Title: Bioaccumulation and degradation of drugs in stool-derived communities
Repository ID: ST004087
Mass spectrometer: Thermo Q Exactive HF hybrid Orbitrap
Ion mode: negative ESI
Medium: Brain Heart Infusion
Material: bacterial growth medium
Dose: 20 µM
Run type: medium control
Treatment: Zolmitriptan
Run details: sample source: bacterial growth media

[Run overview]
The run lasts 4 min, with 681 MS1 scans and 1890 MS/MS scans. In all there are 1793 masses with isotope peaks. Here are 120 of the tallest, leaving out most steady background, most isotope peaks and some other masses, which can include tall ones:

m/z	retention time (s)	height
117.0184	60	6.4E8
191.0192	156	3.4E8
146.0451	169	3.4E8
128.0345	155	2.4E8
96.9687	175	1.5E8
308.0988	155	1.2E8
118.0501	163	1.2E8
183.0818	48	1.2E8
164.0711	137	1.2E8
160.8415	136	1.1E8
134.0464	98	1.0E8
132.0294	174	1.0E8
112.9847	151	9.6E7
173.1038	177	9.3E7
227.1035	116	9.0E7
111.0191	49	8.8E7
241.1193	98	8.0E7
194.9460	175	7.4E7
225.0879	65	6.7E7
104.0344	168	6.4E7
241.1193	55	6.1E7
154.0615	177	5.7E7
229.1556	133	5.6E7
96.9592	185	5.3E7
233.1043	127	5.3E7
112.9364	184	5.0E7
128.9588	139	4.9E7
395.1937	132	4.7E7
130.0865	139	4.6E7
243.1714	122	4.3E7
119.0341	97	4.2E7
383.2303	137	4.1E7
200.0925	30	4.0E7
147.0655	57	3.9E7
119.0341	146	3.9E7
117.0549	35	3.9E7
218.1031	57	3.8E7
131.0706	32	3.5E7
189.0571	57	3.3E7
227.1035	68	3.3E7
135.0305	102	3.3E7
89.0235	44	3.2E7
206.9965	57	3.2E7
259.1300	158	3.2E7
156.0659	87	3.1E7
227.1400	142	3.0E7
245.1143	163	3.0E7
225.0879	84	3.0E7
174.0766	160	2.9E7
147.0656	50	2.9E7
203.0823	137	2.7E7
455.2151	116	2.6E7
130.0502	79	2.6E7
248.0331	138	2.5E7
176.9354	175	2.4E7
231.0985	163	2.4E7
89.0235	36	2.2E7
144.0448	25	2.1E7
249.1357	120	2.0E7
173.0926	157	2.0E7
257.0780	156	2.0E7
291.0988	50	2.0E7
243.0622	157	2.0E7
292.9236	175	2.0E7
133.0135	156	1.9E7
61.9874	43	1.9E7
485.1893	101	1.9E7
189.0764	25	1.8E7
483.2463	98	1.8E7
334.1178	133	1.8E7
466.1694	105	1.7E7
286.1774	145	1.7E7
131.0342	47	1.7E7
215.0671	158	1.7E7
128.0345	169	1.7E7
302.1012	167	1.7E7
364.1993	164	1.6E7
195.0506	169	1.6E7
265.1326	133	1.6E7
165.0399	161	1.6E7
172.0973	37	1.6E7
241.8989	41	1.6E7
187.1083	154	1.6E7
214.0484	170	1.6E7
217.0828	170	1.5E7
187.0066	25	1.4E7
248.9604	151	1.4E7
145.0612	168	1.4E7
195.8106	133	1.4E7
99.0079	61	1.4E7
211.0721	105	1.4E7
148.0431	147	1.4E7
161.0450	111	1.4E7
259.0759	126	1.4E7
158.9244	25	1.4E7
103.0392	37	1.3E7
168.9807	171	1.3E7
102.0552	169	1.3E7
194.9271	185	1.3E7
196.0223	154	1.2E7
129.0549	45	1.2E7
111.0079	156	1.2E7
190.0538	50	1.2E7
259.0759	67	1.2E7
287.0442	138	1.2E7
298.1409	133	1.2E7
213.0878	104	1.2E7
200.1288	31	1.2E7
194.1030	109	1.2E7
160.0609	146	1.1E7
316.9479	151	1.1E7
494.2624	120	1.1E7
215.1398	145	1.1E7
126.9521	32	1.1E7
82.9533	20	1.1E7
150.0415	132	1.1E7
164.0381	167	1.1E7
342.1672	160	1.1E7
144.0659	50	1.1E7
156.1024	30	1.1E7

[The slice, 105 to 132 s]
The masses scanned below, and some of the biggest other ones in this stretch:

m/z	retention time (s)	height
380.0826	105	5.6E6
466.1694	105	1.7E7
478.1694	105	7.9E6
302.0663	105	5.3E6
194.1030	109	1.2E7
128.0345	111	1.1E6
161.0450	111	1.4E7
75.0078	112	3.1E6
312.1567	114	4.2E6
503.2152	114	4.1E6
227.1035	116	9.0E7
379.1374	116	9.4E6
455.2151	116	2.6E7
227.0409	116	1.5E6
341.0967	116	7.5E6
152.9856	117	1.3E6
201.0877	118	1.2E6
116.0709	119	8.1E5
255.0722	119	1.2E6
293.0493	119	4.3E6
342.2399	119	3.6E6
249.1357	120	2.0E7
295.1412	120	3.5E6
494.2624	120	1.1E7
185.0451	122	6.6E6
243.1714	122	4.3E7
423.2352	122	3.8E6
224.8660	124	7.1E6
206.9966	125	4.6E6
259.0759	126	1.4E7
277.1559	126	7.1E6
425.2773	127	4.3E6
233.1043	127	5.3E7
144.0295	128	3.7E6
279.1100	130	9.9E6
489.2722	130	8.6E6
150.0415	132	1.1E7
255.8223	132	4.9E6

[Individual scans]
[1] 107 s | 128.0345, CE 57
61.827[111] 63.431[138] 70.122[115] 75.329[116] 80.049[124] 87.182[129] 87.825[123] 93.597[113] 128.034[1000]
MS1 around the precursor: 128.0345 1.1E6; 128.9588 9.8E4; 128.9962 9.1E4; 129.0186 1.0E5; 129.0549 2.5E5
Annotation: Best ion formula, uncertain: C5H6NO3-. This scan alone may not settle the call.

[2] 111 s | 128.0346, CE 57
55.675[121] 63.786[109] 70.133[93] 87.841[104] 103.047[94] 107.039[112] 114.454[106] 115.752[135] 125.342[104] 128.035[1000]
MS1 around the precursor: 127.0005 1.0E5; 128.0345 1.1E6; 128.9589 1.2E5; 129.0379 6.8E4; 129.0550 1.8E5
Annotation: Ion formula C5H6NO3-; adduct and structure open. This scan alone may not settle the call.

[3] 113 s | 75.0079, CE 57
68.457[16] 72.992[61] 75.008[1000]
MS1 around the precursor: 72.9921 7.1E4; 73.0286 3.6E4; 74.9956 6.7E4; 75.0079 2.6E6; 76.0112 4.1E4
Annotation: Ion formula C2H3O3-; adduct and structure open. This scan alone may not settle the call.

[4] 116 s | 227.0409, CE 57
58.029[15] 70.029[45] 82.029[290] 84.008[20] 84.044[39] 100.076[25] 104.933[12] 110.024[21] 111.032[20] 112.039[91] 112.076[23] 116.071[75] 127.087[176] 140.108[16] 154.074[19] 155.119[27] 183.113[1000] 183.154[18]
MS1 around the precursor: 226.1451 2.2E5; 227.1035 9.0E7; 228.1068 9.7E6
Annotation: Ion formula C7H7N4O5-; adduct and structure open. This ion alone may not settle the call. The spectrum may be mixed.

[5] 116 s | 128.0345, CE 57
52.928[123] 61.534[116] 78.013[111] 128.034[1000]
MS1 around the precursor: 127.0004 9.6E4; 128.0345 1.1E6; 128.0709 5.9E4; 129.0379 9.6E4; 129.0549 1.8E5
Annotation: Best ion formula, uncertain: C5H6NO3-. This scan alone may not settle the call.

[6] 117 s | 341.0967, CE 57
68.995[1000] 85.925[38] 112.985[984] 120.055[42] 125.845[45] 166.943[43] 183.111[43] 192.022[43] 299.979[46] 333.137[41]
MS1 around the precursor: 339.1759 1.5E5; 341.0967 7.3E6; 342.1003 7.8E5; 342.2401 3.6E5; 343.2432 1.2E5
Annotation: [M+CF3COO]- of C10H16N2O4; a weak lead is Pyroglutamylvaline, CC(C)C(NC(=O)C1CCC(=O)N1)C(=O)O or something close to it. Class: Carboxylic acids and derivatives. This ion alone may not settle the call.

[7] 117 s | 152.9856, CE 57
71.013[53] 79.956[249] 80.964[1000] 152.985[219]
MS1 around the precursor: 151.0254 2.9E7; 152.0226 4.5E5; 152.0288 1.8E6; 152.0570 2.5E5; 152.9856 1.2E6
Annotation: Peaks explained: 80.964 HO3S-, 71.013 C3H3O2-. Tentatively 3-Sulfopropanoic acid, O=C(O)CCS(=O)(=O)O (C3H6O5S, [M-H]-). Class: Organic sulfonic acids and derivatives.
Possible structures for C3H6O5S [M-H]- (probability): 3-Sulfopropanoic acid, O=C(O)CCS(=O)(=O)O: 0.58; 3-hydroxy-2-oxopropane-1-sulfonic acid, O=C(CO)CS(=O)(=O)O: 0.05; something else: 0.37

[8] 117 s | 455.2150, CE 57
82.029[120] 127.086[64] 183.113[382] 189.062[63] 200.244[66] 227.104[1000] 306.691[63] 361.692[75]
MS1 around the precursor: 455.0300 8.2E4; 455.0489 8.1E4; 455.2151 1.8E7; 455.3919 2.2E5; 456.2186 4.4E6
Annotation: Appears at about the same time as scan 6, and the two masses fit one molecule, C10H16N2O4, as [M+CF3COO]- there and [2M-H]- here. The ion is then C20H31N4O8-.

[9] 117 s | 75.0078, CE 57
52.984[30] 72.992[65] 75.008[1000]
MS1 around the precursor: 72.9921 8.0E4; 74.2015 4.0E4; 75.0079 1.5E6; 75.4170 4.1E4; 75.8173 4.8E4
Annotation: Ion formula C2H3O3-; adduct and structure open. This scan alone may not settle the call.

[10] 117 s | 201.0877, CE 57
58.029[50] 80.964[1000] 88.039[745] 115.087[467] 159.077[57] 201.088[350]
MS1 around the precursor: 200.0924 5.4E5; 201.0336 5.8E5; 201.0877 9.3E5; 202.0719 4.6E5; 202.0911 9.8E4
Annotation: Precursor loses C3H2O3 to 115.087. Assigned ions: 159.077 C6H11N2O3-, 115.087 C5H11N2O-, 88.039 C3H6NO2-, 58.029 C2H4NO-. Ion formula C8H13N2O4-; adduct and structure open. Class: Carboxylic acids and derivatives.

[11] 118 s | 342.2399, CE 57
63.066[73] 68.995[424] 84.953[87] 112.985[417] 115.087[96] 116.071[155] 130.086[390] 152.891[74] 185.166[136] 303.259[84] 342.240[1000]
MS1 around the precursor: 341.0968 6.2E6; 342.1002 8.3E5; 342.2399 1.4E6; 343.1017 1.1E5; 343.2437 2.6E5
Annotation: Assigned ions: 185.166 C10H21N2O-, 130.086 C6H12NO2-, 116.071 C5H10NO2-. Ion C17H32N3O4-, likely [M-H]- of C17H33N3O4; structure open.

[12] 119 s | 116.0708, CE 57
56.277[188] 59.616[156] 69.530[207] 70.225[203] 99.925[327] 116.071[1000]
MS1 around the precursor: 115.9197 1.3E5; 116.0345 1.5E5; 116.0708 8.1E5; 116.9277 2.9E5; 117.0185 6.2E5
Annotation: Ion formula C5H10NO2-; adduct and structure open. This scan alone may not settle the call.

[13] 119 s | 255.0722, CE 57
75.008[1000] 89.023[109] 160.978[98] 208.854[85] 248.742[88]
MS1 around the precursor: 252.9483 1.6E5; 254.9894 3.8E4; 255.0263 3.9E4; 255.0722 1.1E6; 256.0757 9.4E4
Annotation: Precursor loses C6H12O6 to 75.008. Best ion formula, uncertain: C8H15O9-.
Possible structures for C8H16O9 [M-H]- (probability): 2,3,4,5,6,7,8-heptahydroxyoctanoic acid, O=C(O)C(O)C(O)C(O)C(O)C(O)C(O)CO: 0.28; something else: 0.72

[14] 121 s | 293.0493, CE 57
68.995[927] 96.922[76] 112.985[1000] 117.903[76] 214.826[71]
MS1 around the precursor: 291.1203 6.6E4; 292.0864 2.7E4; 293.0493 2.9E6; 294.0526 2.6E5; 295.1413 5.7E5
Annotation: Likely inorganic or metal-containing ion.

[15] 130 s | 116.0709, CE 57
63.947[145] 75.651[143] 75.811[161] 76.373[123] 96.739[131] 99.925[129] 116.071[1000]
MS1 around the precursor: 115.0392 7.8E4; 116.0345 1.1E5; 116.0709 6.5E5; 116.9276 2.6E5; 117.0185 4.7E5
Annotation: Ion formula C5H10NO2-; adduct and structure open. This scan alone may not settle the call.

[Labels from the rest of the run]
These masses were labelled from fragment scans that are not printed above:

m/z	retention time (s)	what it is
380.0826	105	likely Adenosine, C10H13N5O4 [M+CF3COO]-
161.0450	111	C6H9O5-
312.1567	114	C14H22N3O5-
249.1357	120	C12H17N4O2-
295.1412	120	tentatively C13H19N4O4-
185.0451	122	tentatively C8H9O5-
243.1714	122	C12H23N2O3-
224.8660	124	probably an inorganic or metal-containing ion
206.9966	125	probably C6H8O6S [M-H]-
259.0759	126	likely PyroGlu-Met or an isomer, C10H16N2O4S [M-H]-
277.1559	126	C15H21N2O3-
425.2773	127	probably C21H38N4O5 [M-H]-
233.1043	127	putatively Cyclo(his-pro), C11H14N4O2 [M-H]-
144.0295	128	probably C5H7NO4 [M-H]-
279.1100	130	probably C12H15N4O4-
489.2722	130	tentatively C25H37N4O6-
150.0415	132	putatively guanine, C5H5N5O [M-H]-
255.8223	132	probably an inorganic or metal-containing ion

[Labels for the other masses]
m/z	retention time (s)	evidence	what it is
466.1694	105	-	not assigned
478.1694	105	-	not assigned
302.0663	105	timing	probably [M+Cl]- of the molecule that gives 380.0826 (likely Adenosine)
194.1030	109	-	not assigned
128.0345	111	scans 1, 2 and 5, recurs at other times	tentatively C5H6NO3- (perhaps background, or a peak's tail)
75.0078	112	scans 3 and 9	probably C2H3O3-
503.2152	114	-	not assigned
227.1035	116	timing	probably [M-H]- of the molecule that gives 341.0967 (tentatively Pyroglutamylvaline or an isomer)
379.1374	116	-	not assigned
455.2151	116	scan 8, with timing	probably [2M-H]- of the molecule that gives 341.0967 (tentatively Pyroglutamylvaline or an isomer)
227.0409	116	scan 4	probably C7H7N4O5- (the spectrum may be mixed)
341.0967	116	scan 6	tentatively Pyroglutamylvaline or an isomer, C10H16N2O4 [M+CF3COO]-
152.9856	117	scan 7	tentatively 3-Sulfopropanoic acid, C3H6O5S [M-H]-
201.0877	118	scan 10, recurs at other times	C8H13N2O4- (perhaps background, or a peak's tail)
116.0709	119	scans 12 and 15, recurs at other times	probably C5H10NO2- (perhaps background, or a peak's tail)
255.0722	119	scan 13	tentatively C8H15O9-
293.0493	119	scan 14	probably an inorganic or metal-containing ion
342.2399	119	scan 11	probably C17H33N3O4 [M-H]-
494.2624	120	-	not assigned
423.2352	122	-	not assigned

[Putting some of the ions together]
- At 105 s, 2 masses probably come from one molecule, likely Adenosine (C10H13N5O4): 380.0826 [M+CF3COO]- and 302.0663 [M+Cl]-.
- At 116 s, 3 masses probably come from one molecule, tentatively Pyroglutamylvaline or an isomer (C10H16N2O4): 341.0967 [M+CF3COO]-, 227.1035 [M-H]- and 455.2151 [2M-H]-.